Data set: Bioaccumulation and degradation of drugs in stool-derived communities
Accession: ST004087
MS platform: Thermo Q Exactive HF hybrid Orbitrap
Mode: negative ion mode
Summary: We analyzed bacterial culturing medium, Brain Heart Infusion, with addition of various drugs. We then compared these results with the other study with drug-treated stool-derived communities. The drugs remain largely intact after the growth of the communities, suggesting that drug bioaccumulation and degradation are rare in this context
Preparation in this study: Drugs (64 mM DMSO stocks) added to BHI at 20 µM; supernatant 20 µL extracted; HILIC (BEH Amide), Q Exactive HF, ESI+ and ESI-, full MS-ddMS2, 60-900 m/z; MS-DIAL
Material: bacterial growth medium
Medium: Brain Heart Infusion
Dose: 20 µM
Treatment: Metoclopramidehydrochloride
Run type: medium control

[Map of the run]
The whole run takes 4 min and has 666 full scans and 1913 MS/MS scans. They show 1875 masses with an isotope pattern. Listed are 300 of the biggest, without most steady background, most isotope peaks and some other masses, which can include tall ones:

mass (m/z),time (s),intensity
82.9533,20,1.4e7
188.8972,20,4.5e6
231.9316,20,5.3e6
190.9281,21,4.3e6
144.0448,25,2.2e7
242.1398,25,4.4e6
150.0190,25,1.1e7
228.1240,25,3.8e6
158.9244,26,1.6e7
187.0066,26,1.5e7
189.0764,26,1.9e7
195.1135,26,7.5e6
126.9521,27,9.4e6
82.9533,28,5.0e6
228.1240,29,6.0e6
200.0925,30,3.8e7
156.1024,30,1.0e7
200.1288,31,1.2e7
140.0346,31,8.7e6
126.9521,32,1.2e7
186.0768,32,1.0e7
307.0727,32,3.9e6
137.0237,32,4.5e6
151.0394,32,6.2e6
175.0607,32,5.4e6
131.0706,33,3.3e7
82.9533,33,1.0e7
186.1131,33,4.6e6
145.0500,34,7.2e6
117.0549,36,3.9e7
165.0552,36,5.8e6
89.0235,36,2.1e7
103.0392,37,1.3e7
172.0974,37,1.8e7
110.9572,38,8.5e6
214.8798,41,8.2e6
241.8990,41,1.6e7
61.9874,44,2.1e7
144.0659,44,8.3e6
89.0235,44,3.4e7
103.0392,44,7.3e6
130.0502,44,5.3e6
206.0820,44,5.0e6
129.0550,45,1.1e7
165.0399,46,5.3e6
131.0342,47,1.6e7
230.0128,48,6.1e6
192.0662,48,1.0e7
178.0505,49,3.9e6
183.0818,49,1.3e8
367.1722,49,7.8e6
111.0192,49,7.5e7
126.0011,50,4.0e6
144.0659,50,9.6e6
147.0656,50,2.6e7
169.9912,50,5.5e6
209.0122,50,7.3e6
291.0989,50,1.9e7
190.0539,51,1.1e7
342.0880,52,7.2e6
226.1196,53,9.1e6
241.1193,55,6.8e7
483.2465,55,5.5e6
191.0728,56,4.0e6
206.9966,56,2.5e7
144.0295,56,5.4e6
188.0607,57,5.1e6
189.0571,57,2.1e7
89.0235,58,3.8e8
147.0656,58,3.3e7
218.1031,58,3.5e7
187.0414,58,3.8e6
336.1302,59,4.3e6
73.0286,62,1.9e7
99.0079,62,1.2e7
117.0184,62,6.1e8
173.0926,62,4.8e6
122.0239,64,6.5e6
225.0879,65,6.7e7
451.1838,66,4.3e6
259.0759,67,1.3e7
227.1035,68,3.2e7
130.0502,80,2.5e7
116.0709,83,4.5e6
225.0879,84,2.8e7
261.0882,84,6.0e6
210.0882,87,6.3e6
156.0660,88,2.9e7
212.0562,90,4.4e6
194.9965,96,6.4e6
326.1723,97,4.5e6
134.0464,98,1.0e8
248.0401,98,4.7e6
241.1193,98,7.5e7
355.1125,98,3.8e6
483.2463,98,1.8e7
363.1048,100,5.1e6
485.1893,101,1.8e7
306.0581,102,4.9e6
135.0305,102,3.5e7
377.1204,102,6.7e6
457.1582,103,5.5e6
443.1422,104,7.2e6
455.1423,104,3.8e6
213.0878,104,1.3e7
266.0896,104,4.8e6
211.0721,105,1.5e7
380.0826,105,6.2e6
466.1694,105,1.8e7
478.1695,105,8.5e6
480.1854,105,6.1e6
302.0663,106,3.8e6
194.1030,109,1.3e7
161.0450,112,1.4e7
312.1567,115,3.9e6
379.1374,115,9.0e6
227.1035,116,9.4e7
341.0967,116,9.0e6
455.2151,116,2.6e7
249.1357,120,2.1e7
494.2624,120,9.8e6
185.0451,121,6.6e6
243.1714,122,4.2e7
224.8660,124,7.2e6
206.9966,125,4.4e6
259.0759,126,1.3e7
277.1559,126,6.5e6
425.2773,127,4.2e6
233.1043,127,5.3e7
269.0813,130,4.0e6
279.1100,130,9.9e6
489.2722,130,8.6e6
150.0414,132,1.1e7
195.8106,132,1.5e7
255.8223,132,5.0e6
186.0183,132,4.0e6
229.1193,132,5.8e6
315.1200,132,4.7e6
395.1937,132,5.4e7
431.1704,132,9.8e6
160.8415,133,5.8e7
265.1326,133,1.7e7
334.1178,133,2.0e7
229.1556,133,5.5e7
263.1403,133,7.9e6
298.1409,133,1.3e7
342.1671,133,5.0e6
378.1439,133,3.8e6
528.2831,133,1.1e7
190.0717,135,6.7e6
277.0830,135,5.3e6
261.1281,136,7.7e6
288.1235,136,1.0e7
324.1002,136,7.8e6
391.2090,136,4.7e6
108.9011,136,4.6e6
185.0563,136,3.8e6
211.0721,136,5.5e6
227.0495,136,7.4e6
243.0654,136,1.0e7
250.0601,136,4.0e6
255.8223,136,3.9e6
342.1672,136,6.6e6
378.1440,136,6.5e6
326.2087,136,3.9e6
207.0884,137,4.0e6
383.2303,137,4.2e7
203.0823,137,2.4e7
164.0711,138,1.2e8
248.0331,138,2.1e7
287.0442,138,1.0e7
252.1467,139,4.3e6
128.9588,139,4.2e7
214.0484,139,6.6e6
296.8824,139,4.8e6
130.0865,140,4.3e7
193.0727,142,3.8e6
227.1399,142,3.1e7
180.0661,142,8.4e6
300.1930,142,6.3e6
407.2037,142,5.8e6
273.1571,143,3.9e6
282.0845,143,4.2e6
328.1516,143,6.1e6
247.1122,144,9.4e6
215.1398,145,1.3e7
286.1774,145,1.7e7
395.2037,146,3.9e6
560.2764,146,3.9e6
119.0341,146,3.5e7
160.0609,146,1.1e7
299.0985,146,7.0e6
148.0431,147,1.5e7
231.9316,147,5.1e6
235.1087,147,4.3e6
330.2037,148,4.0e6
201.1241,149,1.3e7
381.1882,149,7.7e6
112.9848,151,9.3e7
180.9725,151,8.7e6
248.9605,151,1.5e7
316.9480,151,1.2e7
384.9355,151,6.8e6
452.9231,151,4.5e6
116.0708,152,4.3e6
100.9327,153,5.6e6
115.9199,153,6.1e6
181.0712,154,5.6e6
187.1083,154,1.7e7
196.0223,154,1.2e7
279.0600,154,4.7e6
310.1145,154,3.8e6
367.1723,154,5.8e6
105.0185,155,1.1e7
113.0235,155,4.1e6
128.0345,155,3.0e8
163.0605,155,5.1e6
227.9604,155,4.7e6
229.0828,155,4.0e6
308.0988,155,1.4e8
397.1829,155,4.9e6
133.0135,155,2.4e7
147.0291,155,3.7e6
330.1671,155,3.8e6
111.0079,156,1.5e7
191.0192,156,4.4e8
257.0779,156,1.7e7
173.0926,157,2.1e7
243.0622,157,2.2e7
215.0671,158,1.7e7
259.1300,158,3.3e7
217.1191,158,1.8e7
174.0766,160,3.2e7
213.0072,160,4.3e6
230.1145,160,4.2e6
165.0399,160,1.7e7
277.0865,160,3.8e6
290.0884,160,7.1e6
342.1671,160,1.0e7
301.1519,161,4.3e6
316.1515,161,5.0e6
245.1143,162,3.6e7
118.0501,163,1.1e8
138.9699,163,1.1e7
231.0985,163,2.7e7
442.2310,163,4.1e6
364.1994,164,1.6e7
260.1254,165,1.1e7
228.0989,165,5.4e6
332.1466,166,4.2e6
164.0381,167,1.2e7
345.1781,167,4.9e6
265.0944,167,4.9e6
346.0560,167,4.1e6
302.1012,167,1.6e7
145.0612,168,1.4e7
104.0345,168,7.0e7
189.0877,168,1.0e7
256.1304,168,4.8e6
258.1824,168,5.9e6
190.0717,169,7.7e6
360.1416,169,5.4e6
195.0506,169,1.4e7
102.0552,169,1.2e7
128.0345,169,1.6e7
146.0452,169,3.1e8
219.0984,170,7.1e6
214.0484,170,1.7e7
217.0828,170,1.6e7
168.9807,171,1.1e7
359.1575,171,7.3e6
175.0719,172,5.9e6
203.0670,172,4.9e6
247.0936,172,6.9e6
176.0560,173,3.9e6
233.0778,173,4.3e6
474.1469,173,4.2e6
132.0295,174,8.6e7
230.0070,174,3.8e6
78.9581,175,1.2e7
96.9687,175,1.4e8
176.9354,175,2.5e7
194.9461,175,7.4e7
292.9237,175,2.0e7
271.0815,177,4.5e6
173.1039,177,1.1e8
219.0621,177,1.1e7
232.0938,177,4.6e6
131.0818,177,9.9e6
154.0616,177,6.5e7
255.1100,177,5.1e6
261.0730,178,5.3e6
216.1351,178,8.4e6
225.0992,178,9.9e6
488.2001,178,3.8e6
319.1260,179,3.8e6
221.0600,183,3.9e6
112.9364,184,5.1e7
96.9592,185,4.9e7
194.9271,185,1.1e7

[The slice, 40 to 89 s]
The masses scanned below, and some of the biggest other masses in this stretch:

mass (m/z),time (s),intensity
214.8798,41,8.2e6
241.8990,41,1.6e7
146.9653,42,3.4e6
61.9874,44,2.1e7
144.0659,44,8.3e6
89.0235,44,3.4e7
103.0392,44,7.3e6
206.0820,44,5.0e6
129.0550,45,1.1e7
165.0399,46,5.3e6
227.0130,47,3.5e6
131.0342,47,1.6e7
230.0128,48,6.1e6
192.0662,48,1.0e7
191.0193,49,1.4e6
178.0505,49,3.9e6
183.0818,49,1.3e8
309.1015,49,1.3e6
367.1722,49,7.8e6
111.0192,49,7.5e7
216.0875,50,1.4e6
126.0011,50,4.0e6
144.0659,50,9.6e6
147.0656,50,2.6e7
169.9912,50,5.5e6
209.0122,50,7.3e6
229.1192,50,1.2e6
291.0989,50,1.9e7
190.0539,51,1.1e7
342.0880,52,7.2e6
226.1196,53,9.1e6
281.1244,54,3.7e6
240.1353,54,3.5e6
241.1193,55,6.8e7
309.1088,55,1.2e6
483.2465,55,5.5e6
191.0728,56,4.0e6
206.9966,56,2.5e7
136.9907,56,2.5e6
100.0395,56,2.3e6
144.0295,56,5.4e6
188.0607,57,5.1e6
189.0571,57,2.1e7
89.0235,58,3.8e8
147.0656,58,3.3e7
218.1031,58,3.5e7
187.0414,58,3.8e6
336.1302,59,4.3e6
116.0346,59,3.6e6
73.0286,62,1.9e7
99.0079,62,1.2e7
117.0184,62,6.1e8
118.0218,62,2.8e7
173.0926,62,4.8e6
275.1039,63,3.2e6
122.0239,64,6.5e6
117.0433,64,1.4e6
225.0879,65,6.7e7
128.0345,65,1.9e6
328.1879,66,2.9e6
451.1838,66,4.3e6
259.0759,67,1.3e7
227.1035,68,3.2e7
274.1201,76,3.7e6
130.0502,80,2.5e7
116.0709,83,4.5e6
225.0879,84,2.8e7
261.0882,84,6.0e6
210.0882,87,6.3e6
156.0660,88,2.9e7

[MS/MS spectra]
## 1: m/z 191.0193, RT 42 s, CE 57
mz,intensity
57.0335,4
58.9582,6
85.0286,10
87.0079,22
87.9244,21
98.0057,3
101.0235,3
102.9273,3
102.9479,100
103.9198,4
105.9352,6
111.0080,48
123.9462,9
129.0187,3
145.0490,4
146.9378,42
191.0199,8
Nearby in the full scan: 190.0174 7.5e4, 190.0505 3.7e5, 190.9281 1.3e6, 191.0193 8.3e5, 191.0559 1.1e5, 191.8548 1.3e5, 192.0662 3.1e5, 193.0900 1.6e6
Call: Ion formula C6H7O7-; adduct and structure open. Much of the strong signal is not assigned to this ion. The spectrum may be mixed.

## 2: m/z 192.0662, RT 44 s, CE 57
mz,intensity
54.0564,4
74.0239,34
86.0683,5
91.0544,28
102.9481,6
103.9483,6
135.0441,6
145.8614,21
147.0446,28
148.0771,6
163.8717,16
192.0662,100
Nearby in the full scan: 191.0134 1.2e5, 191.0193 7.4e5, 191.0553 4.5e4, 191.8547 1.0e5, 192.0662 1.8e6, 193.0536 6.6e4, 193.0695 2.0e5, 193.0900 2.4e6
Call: Likely N-Formyl-phenylalanine, O=CNC(Cc1ccccc1)C(=O)O (C10H11NO3, [M-H]-). Confidence 0.76. Class: Carboxylic acids and derivatives.
Candidates for C10H11NO3 [M-H]-, with the chance of each:
N-Formyl-phenylalanine, O=CNC(Cc1ccccc1)C(=O)O: 0.76
not listed: 0.24
Assigned peaks:
74.0239 C2H4NO2- glycinate
91.0544 C7H7-
135.0441 C8H7O2-
147.0446 C9H7O2-
148.0771 C9H10NO-
192.0662 C10H10NO3- precursor

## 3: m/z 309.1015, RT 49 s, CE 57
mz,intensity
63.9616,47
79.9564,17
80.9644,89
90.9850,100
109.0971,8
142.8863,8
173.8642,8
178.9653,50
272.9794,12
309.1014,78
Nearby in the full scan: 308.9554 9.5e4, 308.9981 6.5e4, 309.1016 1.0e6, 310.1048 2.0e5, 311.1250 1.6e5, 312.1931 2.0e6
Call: Likely formula C12H22O7S ([M-H]-, ion C12H21O7S-). Confidence 0.97. Class: Fatty Acyls.
Candidates for C12H22O7S [M-H]-, with the chance of each:
4-(2-ethylhexoxy)-4-oxo-2-sulfobutanoic acid, CCCCC(CC)COC(=O)CC(C(=O)O)S(=O)(=O)O: 0.16
4-(2-ethylhexoxy)-4-oxo-3-sulfobutanoic acid, CCCCC(CC)COC(=O)C(CC(=O)O)S(=O)(=O)O: 0.12
4-octoxy-4-oxo-3-sulfobutanoic acid, CCCCCCCCOC(=O)C(CC(=O)O)S(=O)(=O)O: 0.08
4-octan-2-yloxy-4-oxo-3-sulfobutanoic acid, CCCCCCC(C)OC(=O)C(CC(=O)O)S(=O)(=O)O: 0.05
not listed: 0.59
Assigned peaks:
80.9644 HO3S-
90.9850 C2H3O2S-
178.9653 C4H3O6S-
309.1014 C12H21O7S- precursor

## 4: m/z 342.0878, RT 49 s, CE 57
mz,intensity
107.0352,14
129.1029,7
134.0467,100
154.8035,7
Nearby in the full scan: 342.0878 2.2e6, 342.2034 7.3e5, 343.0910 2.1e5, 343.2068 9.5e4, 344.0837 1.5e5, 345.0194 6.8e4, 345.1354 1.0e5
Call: Tentative composition C12H16N5O5S-. Confidence 0.84.
Assigned peaks:
129.1029 C6H13N2O-
134.0467 C5H4N5-

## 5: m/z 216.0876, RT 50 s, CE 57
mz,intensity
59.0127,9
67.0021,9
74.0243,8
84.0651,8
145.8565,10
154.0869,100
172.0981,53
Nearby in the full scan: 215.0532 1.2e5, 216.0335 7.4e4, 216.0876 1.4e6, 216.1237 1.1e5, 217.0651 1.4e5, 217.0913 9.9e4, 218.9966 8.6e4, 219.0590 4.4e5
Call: Likely formula C9H15NO5 ([M-H]-, ion C9H14NO5-). Confidence 0.95.
Assigned peaks:
59.0127 C2H3O2-
74.0243 C2H4NO2-
154.0869 C8H12NO2-
172.0981 C8H14NO3-

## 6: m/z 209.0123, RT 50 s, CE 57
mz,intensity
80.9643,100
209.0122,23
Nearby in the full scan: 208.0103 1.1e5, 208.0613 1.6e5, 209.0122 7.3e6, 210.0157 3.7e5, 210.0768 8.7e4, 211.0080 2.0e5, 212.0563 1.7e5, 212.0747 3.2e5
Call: Likely formula C6H10O6S ([M-H]-, ion C6H9O6S-). Confidence 1.00.
Assigned peaks:
80.9643 HO3S-
209.0122 C6H9O6S- precursor

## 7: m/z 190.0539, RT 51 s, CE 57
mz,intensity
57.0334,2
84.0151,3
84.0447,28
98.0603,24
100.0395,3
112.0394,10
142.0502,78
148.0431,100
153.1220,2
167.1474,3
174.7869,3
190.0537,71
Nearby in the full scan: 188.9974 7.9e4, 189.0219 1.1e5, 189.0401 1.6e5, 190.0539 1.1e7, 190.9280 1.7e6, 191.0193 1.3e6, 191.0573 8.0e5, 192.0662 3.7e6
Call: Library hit: N-acetyl-dl-methionine; C7H13NO3S; [M-H]-; CSCCC(N=C(C)O)C(=O)O.
Assigned peaks:
57.0334 C3H5O-
84.0447 C4H6NO-
98.0603 C5H8NO-
100.0395 C4H6NO2-
112.0394 C5H6NO2-
142.0502 C6H8NO3-
148.0431 C5H10NO2S-
190.0537 C7H12NO3S- precursor

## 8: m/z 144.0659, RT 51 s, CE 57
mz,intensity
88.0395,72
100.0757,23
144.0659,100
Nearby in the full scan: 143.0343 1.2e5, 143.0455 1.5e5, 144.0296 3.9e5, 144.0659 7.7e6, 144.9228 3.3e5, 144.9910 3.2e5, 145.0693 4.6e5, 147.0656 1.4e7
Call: Likely formula C6H11NO3 ([M-H]-, ion C6H10NO3-). Confidence 0.98. Class: Carboxylic acids and derivatives.
Candidates for C6H11NO3 [M-H]-, with the chance of each:
N-Propionylalanine, CCC(=O)NC(C)C(=O)O: 0.43
4-acetamidobutanoate, CC(=O)NCCCC(=O)O: 0.03
not listed: 0.54
Assigned peaks:
88.0395 C3H6NO2-
100.0757 C5H10NO-
144.0659 C6H10NO3- precursor

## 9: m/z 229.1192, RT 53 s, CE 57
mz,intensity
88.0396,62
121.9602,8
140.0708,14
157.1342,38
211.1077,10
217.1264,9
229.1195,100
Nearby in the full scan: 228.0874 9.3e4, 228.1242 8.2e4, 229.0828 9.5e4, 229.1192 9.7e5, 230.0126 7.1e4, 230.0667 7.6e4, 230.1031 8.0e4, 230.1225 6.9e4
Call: Ion formula C10H17N2O4-; adduct and structure open. Confidence 1.00. Class: Carboxylic acids and derivatives.
Assigned peaks:
88.0396 C3H6NO2-
140.0708 C7H10NO2-
157.1342 C8H17N2O-
211.1077 C10H15N2O3-
229.1195 C10H17N2O4- precursor

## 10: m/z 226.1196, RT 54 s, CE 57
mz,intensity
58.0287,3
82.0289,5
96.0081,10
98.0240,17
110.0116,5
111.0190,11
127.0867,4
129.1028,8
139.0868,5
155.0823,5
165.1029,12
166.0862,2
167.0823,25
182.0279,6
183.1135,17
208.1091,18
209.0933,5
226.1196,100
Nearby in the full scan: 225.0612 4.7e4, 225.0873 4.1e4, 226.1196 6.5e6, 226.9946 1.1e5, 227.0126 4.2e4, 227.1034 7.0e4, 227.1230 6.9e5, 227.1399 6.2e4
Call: Likely formula C10H17N3O3 ([M-H]-, ion C10H16N3O3-). Confidence 0.97. Class: Carboxylic acids and derivatives.
Candidates for C10H17N3O3 [M-H]-, with the chance of each:
CC(C)CC1NC(=O)C(CC(N)=O)NC1=O: 0.44
Cordycedipeptide A, CCC(C)C1NC(=O)C(CC(N)=O)NC1=O: 0.21
not listed: 0.35
Assigned peaks:
58.0287 C2H4NO-
82.0289 C4H4NO-
96.0081 C4H2NO2-
98.0240 C4H4NO2-
111.0190 C4H3N2O2-
127.0867 C6H11N2O-
129.1028 C6H13N2O-
139.0868 C7H11N2O-
155.0823 C7H11N2O2-
165.1029 C9H13N2O-
166.0862 C9H12NO2-
167.0823 C8H11N2O2-
183.1135 C9H15N2O2-
208.1091 C10H14N3O2-
209.0933 C10H13N2O3-
226.1196 C10H16N3O3- precursor

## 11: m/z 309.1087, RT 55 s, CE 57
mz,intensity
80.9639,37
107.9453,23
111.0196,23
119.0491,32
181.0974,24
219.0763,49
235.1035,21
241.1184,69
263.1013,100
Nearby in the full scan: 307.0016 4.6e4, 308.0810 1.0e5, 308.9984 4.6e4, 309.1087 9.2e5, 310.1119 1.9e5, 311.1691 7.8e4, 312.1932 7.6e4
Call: Ion formula C14H17N2O6-; adduct and structure open. Confidence 0.97.
Assigned peaks:
111.0196 C4H3N2O2-
119.0491 C8H7O-
181.0974 C9H13N2O2-
219.0763 C11H11N2O3-
263.1013 C13H15N2O4-

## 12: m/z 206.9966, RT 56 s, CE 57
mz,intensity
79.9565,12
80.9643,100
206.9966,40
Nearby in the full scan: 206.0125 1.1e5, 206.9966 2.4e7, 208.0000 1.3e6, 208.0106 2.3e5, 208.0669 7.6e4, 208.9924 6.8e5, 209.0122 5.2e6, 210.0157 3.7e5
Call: Likely formula C6H8O6S ([M-H]-, ion C6H7O6S-). Confidence 0.99.
Candidates for C6H8O6S [M-H]-, with the chance of each:
hydroxy-[5-(hydroxymethyl)furan-2-yl]methanesulfonic acid, O=S(=O)(O)C(O)c1ccc(CO)o1: 0.31
2-(2,5-dioxooxolan-3-yl)ethanesulfonic acid, O=C1CC(CCS(=O)(=O)O)C(=O)O1: 0.05
(4-methyl-2,5-dioxooxolan-3-yl)methanesulfonic acid, CC1C(=O)OC(=O)C1CS(=O)(=O)O: 0.05
4.5-Dimethyl-3-hydroxy-2,5-dihydrofuran-2-one sulfate, CC1=C(OS(=O)(=O)O)C(=O)OC1C: 0.03
not listed: 0.56
Assigned peaks:
80.9643 HO3S-
206.9966 C6H7O6S- precursor

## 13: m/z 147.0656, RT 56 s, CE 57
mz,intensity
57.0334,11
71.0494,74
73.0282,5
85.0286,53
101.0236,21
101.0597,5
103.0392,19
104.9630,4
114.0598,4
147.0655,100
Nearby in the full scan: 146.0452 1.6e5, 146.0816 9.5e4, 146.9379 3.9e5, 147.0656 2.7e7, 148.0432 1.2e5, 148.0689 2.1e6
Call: Ion formula C6H11O4-; adduct and structure open. Confidence 1.00.
Assigned peaks:
57.0334 C3H5O-
71.0494 C4H7O-
73.0282 C3H5O2-
85.0286 C4H5O2-
101.0236 C4H5O3-
101.0597 C5H9O2-
103.0392 C4H7O3-
147.0655 C6H11O4- precursor

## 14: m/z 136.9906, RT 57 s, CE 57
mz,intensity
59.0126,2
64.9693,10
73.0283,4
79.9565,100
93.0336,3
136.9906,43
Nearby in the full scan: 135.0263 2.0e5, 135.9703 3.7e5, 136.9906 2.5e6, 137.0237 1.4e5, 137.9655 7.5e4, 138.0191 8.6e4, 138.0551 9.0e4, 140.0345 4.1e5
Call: Likely formula C3H6O4S ([M-H]-, ion C3H5O4S-). Confidence 0.99.
Candidates for C3H6O4S [M-H]-, with the chance of each:
2-oxopropane-1-sulfonic acid, CC(=O)CS(=O)(=O)O: 0.12
oxiran-2-ylmethanesulfonic acid, O=S(=O)(O)CC1CO1: 0.04
not listed: 0.84
Assigned peaks:
64.9693 HO2S-
136.9906 C3H5O4S- precursor

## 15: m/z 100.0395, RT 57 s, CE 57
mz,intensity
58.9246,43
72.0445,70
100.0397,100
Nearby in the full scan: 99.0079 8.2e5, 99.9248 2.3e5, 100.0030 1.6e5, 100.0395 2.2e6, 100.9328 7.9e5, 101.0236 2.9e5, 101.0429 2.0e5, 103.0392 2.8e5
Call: Ion formula C4H6NO2-; adduct and structure open. Possibly formed in the source. Confidence 0.93.
Assigned peaks:
72.0445 C3H6NO-
100.0397 C4H6NO2- precursor

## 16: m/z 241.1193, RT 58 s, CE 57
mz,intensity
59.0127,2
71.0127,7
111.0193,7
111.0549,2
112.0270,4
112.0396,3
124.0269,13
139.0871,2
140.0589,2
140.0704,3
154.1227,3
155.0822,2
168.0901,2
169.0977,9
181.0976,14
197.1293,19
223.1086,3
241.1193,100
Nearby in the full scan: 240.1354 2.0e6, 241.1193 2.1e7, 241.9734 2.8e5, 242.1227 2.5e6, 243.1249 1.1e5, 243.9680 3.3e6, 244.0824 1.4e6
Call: Ion formula C11H17N2O4-; adduct and structure open. Confidence 1.00.
Assigned peaks:
59.0127 C2H3O2-
71.0127 C3H3O2-
111.0193 C4H3N2O2-
111.0549 C5H7N2O-
112.0396 C5H6NO2-
139.0871 C7H11N2O-
140.0704 C7H10NO2-
154.1227 C9H16NO-
155.0822 C7H11N2O2-
169.0977 C8H13N2O2-
181.0976 C9H13N2O2-
197.1293 C10H17N2O2-
223.1086 C11H15N2O3-
241.1193 C11H17N2O4- precursor

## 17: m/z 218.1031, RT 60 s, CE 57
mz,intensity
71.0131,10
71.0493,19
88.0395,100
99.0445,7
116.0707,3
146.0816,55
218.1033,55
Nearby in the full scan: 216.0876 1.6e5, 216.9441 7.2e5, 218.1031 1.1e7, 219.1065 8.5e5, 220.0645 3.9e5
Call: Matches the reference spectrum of pantothenic acid. Formula C9H17NO5, ion [M-H]-, structure CC(C)(CO)C(O)C(=O)NCCC(=O)O. (Organooxygen compounds).
Assigned peaks:
71.0131 C3H3O2-
71.0493 C4H7O-
88.0395 C3H6NO2-
99.0445 C5H7O2-
116.0707 C5H10NO2-
146.0816 C6H12NO3-
218.1033 C9H16NO5- precursor

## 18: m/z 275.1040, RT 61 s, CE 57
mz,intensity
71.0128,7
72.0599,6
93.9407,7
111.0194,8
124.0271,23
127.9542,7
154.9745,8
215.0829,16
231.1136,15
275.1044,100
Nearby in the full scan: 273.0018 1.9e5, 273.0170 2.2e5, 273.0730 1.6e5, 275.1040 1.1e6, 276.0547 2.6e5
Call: Ion formula C14H15N2O4-; adduct and structure open. Confidence 0.98.
Assigned peaks:
71.0128 C3H3O2-
111.0194 C4H3N2O2-
215.0829 C12H11N2O2-
231.1136 C13H15N2O2-
275.1044 C14H15N2O4- precursor

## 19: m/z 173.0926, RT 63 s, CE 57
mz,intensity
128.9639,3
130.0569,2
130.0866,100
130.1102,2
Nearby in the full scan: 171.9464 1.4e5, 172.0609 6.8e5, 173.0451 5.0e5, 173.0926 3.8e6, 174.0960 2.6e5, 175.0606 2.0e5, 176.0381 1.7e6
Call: Likely formula C7H14N2O3 ([M-H]-, ion C7H13N2O3-). Confidence 0.99. Class: Carboxylic acids and derivatives.
Candidates for C7H14N2O3 [M-H]-, with the chance of each:
CC(C)CC(NC(N)=O)C(=O)O: 0.19
2-(carbamoylamino)-3-methylpentanoic acid, CCC(C)C(NC(N)=O)C(=O)O: 0.15
not listed: 0.66
Assigned peaks:
130.0866 C6H12NO2-

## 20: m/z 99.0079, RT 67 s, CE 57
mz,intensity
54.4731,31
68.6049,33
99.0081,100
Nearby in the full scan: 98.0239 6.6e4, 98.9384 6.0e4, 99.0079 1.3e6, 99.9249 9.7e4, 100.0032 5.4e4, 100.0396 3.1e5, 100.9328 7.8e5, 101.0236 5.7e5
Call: Tentative composition C4H3O3-. Another ion of the same compound would help confirm this.

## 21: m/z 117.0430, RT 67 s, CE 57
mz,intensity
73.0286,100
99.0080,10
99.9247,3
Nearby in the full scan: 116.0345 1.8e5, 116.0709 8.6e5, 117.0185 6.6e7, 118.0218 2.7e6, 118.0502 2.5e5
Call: No confident formula. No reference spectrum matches. The spectrum may be mixed.

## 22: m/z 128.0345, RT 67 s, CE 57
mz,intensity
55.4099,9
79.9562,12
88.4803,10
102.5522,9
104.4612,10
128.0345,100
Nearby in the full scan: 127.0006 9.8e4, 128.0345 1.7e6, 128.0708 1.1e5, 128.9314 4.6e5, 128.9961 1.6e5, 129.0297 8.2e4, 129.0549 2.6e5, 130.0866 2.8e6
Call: Tentative composition C5H6NO3-. A better scan would help confirm this.

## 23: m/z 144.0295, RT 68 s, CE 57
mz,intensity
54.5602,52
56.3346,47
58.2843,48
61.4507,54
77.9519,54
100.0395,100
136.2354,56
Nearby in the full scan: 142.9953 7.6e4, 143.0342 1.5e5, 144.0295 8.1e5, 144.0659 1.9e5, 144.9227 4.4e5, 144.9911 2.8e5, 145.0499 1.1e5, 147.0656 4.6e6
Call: Ion formula C5H6NO4-; adduct and structure open. A better scan would help confirm this. Much of the strong signal is not assigned to this ion.

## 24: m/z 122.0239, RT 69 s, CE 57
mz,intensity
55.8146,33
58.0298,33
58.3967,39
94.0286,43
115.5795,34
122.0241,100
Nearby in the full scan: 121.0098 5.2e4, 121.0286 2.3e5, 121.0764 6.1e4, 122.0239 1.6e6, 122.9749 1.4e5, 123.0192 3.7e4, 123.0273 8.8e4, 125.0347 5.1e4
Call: Tentative composition C6H4NO2-. A better scan would help confirm this.

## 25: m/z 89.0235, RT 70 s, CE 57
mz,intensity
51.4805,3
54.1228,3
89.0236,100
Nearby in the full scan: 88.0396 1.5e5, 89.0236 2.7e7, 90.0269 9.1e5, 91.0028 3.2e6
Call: Tentative composition C3H5O3-. A better scan would help confirm this.

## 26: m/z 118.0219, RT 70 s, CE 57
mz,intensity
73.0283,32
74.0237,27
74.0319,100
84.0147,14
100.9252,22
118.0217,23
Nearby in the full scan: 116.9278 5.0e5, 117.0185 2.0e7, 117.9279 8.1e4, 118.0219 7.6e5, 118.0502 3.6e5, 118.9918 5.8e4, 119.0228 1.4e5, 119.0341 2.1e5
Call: Tentative composition C4H5O4-. The selected precursor is its M+1 isotope peak.

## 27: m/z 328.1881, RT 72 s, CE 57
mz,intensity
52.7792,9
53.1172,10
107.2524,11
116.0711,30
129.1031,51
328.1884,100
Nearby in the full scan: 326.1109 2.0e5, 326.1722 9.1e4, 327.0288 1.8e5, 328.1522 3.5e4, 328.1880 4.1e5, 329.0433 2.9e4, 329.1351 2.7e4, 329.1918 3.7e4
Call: Ion formula C15H26N3O5-; adduct and structure open. Confidence 0.94.
Assigned peaks:
116.0711 C5H10NO2-
129.1031 C6H13N2O-
328.1884 C15H26N3O5- precursor

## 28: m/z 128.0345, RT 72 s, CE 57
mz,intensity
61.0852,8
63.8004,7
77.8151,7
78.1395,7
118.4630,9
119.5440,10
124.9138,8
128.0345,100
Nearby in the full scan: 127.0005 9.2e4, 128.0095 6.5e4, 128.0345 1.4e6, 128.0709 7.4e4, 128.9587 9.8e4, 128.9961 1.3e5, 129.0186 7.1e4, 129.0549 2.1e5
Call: Tentative composition C5H6NO3-. A better scan would help confirm this.

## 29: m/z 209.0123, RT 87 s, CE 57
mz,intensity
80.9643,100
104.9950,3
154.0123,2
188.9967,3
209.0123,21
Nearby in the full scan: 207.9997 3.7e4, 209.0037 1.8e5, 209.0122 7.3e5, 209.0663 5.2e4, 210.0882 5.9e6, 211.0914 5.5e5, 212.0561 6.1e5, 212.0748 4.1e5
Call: Likely formula C6H10O6S ([M-H]-, ion C6H9O6S-). Confidence 0.72.
Assigned peaks:
80.9643 HO3S-
209.0123 C6H9O6S- precursor

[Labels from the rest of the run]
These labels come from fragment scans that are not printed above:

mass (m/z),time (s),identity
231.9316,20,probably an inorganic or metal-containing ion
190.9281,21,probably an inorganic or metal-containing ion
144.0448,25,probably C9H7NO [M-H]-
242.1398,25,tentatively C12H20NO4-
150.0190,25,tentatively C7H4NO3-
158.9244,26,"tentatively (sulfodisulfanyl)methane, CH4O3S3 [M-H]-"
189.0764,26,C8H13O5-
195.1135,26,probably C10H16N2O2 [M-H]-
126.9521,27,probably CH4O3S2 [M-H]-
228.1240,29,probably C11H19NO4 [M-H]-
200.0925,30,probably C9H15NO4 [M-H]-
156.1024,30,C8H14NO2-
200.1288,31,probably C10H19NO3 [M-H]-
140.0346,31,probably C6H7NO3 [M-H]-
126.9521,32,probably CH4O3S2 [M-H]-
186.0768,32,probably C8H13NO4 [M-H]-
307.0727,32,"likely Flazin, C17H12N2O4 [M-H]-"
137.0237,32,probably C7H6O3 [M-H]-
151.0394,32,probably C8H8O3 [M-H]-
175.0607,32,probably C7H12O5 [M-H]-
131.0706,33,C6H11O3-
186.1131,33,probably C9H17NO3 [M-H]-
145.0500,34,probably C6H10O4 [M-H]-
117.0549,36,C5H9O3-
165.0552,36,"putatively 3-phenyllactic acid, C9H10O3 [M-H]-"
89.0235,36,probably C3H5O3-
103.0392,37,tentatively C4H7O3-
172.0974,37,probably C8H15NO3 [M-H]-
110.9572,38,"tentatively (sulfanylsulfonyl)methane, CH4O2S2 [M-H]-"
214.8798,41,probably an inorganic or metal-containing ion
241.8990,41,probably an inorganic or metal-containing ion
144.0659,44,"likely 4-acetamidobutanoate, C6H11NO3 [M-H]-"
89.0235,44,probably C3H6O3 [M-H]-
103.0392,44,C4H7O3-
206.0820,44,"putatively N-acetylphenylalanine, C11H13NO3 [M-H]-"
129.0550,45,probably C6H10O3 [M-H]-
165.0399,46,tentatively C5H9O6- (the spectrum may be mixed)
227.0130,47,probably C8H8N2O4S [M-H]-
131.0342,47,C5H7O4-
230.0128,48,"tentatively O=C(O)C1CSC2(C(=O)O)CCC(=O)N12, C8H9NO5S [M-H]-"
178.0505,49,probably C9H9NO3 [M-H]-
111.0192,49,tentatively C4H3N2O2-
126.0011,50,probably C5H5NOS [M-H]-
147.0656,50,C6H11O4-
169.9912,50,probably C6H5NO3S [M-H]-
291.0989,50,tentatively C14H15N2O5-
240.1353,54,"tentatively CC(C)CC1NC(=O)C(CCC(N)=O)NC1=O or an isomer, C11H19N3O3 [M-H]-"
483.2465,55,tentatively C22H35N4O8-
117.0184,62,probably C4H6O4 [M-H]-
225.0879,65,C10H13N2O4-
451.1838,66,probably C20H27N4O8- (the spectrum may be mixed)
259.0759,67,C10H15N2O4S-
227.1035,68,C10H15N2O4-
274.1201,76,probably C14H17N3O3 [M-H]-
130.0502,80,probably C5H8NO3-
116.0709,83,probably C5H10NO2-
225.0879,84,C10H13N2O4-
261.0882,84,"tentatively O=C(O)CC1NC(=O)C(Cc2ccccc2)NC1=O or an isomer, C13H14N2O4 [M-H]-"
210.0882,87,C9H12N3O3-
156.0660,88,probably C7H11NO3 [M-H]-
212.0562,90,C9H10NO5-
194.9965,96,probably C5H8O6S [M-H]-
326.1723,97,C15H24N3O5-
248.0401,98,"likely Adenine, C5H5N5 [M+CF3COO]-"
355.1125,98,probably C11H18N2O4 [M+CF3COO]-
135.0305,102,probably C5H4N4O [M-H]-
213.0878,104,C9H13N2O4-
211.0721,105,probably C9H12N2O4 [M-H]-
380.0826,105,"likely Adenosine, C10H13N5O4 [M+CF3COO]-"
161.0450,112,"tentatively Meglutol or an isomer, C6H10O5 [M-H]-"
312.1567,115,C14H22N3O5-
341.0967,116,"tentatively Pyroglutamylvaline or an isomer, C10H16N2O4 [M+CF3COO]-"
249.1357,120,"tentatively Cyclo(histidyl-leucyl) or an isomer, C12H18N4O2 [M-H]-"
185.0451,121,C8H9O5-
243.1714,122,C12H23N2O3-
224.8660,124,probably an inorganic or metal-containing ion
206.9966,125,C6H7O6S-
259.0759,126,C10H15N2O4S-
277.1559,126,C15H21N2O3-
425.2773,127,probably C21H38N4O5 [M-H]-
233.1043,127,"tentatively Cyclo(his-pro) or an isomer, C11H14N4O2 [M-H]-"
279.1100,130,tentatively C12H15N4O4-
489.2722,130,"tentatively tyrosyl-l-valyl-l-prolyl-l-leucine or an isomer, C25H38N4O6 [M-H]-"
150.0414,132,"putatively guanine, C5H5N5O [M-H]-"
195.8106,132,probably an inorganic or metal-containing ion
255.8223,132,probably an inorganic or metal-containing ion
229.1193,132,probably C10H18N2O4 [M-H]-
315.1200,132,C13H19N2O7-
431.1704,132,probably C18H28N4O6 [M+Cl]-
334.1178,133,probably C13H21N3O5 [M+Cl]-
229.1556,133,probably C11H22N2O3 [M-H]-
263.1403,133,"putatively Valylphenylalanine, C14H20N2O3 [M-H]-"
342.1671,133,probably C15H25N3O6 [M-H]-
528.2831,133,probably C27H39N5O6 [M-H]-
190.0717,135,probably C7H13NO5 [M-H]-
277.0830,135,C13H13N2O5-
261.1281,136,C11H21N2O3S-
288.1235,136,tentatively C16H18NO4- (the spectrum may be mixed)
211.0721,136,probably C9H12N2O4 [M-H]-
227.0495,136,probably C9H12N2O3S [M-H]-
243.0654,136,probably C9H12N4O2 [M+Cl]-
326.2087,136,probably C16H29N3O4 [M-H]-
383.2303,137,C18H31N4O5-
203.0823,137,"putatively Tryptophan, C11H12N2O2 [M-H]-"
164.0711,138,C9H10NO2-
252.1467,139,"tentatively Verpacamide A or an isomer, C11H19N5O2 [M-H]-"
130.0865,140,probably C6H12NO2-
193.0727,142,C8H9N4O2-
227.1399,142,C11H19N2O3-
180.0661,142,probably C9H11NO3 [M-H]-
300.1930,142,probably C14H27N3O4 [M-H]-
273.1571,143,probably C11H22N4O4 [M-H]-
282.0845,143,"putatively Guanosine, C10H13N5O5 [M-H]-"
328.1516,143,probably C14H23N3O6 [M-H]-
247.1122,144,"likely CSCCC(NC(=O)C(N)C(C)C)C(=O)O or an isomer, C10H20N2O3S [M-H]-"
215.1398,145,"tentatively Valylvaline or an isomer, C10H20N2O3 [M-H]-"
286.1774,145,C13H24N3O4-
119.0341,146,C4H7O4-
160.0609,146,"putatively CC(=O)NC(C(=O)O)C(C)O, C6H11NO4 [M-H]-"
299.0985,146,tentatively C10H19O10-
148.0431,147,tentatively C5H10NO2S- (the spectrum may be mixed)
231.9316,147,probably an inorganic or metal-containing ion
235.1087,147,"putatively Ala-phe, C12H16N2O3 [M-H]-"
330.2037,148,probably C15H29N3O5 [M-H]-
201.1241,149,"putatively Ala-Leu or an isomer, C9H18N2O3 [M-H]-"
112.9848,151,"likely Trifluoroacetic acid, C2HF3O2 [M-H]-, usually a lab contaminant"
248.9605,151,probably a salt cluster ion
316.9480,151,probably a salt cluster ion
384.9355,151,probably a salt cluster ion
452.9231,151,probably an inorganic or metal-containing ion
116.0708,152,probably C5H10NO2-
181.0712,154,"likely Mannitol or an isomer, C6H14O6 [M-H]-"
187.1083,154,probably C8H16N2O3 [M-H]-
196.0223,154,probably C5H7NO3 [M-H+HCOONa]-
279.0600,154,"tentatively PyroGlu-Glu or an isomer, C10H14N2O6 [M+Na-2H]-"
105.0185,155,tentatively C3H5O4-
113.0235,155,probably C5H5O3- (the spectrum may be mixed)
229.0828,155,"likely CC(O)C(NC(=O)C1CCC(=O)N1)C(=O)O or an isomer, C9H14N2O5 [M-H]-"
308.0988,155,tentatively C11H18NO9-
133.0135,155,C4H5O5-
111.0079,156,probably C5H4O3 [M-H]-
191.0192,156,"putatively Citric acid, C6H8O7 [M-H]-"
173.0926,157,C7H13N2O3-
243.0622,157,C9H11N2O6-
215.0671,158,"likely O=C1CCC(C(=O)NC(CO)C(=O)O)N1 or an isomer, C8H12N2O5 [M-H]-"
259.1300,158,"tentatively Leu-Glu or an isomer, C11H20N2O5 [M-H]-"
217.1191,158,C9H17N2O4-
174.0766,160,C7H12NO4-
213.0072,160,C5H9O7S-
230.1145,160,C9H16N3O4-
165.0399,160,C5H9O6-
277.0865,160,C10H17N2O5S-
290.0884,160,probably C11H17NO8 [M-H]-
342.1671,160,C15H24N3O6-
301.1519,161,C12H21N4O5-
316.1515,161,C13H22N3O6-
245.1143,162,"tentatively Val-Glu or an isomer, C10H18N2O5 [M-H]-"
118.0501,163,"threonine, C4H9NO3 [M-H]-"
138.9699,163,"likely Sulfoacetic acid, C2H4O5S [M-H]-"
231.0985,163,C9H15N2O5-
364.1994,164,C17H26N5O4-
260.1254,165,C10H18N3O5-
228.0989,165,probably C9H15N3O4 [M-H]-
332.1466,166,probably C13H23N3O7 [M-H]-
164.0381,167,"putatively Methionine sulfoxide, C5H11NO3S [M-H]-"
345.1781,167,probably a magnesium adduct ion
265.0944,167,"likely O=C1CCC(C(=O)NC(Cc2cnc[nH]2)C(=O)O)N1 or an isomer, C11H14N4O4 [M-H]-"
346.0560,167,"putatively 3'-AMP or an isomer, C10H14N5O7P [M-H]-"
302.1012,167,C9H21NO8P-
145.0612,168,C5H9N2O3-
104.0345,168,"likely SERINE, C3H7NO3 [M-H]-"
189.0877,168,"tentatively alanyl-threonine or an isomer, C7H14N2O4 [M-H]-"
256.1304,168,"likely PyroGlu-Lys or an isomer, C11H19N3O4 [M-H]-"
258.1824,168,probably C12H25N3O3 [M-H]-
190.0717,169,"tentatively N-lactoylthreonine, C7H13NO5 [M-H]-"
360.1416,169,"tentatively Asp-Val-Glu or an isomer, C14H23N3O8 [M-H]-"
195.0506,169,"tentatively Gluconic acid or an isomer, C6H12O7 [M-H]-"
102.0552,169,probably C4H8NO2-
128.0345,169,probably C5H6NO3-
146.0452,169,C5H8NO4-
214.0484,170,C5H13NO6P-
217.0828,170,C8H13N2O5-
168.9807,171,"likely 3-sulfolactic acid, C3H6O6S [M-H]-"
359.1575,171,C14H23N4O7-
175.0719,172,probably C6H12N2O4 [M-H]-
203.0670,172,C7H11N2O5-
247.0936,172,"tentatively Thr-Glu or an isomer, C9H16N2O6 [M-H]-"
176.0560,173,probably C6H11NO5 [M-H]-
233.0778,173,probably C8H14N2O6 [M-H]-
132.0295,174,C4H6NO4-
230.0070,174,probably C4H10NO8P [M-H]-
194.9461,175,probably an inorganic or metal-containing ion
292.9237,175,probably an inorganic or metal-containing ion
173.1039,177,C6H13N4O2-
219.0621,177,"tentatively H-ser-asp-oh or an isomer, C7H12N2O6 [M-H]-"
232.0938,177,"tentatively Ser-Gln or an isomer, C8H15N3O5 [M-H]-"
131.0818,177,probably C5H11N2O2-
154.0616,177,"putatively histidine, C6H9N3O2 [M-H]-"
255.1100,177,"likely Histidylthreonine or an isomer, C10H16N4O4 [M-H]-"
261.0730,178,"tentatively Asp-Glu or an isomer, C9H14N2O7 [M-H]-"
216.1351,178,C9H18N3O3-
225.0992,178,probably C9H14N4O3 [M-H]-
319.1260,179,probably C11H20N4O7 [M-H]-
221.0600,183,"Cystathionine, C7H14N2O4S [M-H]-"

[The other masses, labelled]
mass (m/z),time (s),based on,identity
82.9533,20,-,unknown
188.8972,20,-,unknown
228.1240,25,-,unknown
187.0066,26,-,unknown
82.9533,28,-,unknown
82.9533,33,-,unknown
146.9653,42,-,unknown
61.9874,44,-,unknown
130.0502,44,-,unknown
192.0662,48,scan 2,"likely N-Formyl-phenylalanine, C10H11NO3 [M-H]-"
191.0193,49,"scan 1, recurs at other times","probably C6H7O7- (the spectrum may be mixed) (perhaps background, or a peak's tail)"
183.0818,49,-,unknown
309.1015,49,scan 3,probably C12H22O7S [M-H]-
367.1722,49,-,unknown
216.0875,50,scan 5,probably C9H15NO5 [M-H]-
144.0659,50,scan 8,probably C6H11NO3 [M-H]-
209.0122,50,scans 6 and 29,probably C6H10O6S [M-H]-
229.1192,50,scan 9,C10H17N2O4-
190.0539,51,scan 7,"putatively N-acetyl-dl-methionine, C7H13NO3S [M-H]-"
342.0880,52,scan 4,tentatively C12H16N5O5S-
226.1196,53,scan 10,probably C10H17N3O3 [M-H]-
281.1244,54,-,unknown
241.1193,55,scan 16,C11H17N2O4-
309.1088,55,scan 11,C14H17N2O6-
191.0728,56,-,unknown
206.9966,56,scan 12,probably C6H8O6S [M-H]-
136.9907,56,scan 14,probably C3H6O4S [M-H]-
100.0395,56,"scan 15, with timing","C4H6NO2-, probably an in-source fragment of the molecule that gives 144.0295 (C5H6NO4-)"
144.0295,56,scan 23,probably C5H6NO4- (the spectrum may be mixed)
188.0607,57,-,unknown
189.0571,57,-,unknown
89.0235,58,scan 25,tentatively C3H5O3-
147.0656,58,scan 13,C6H11O4-
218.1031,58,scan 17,"putatively pantothenic acid, C9H17NO5 [M-H]-"
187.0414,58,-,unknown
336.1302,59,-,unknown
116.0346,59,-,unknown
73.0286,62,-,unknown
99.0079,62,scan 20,tentatively C4H3O3-
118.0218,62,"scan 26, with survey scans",probably an isotope peak of 117.0184
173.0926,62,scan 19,probably C7H14N2O3 [M-H]-
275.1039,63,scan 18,C14H15N2O4-
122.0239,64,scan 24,tentatively C6H4NO2-
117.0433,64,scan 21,unknown
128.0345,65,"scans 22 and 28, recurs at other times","tentatively C5H6NO3- (perhaps background, or a peak's tail)"
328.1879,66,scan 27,C15H26N3O5-
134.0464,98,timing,probably [M-H]- of the molecule that gives 248.0401 (likely Adenine)
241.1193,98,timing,probably [M-H]- of the molecule that gives 355.1125 (C11H18N2O4)
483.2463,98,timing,probably [2M-H]- of the molecule that gives 355.1125 (C11H18N2O4)
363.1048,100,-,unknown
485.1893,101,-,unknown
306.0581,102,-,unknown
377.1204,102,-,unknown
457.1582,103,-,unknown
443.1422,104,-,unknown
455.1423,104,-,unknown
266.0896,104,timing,probably [M-H]- of the molecule that gives 380.0826 (likely Adenosine)
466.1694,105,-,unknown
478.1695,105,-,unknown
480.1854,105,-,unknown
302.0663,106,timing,probably [M+Cl]- of the molecule that gives 380.0826 (likely Adenosine)
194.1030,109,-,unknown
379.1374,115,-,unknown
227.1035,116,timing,probably [M-H]- of the molecule that gives 341.0967 (tentatively Pyroglutamylvaline or an isomer)
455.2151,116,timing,probably [2M-H]- of the molecule that gives 341.0967 (tentatively Pyroglutamylvaline or an isomer)
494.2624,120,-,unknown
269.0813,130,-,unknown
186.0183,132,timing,probably [M+Cl]- of the molecule that gives 150.0414 (putatively guanine)
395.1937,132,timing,probably [M-H]- of the molecule that gives 431.1704 (C18H28N4O6)
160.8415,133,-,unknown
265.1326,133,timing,probably [M+Cl]- of the molecule that gives 229.1556 (C11H22N2O3)
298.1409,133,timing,probably [M-H]- of the molecule that gives 334.1178 (C13H21N3O5)
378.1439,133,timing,probably [M+Cl]- of the molecule that gives 342.1671 (C15H25N3O6)
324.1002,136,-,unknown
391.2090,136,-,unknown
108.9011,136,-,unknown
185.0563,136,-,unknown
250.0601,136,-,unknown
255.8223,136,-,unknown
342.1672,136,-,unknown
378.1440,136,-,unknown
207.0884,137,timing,probably [M-H]- of the molecule that gives 243.0654 (C9H12N4O2)
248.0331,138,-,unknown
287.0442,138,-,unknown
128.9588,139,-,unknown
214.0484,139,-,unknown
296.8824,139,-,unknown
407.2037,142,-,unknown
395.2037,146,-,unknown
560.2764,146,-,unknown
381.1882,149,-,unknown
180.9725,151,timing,"probably [M-H+HCOONa]- of the molecule that gives 112.9848 (likely Trifluoroacetic acid), usually a lab contaminant"
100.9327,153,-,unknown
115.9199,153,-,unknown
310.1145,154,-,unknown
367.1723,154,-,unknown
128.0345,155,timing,probably [M-H]- of the molecule that gives 196.0223 (C5H7NO3)
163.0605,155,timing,probably [M-H-H2O]- of the molecule that gives 181.0712 (likely Mannitol or an isomer)
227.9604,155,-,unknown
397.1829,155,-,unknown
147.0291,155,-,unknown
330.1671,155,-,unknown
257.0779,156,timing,probably [M-H]- of the molecule that gives 279.0600 (tentatively PyroGlu-Glu or an isomer)
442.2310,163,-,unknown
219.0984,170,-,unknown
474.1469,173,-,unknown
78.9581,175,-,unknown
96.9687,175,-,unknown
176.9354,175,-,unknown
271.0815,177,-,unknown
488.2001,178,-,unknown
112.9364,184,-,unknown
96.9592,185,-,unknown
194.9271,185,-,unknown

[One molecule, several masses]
- At 98 s, 2 masses probably come from one molecule, likely Adenine (C5H5N5): 248.0401 [M+CF3COO]- and 134.0464 [M-H]-.
- At 98 s, 3 masses probably come from one molecule, C11H18N2O4: 355.1125 [M+CF3COO]-, 241.1193 [M-H]- and 483.2463 [2M-H]-.
- At 105 s, 3 masses probably come from one molecule, likely Adenosine (C10H13N5O4): 380.0826 [M+CF3COO]-, 266.0896 [M-H]- and 302.0663 [M+Cl]-.
- At 116 s, 3 masses probably come from one molecule, tentatively Pyroglutamylvaline or an isomer (C10H16N2O4): 341.0967 [M+CF3COO]-, 227.1035 [M-H]- and 455.2151 [2M-H]-.
- At 132 s, 2 masses probably come from one molecule, putatively guanine (C5H5N5O): 150.0414 [M-H]- and 186.0183 [M+Cl]-.
- At 132 s, 2 masses probably come from one molecule, C18H28N4O6: 431.1704 [M+Cl]- and 395.1937 [M-H]-.
- At 133 s, 2 masses probably come from one molecule, C13H21N3O5: 334.1178 [M+Cl]- and 298.1409 [M-H]-.
- At 133 s, 2 masses probably come from one molecule, C11H22N2O3: 229.1556 [M-H]- and 265.1326 [M+Cl]-.
- At 133 s, 2 masses probably come from one molecule, C15H25N3O6: 342.1671 [M-H]- and 378.1439 [M+Cl]-.
- At 136 s, 2 masses probably come from one molecule, C9H12N4O2: 243.0654 [M+Cl]- and 207.0884 [M-H]-.
- At 151 s, 2 masses probably come from one molecule, likely Trifluoroacetic acid (C2HF3O2), usually a lab contaminant: 112.9848 [M-H]- and 180.9725 [M-H+HCOONa]-.
- At 154 s, 2 masses probably come from one molecule, likely Mannitol or an isomer (C6H14O6): 181.0712 [M-H]- and 163.0605 [M-H-H2O]-.
- At 154 s, 2 masses probably come from one molecule, C5H7NO3: 196.0223 [M-H+HCOONa]- and 128.0345 [M-H]-.
- At 154 s, 2 masses probably come from one molecule, tentatively PyroGlu-Glu or an isomer (C10H14N2O6): 279.0600 [M+Na-2H]- and 257.0779 [M-H]-.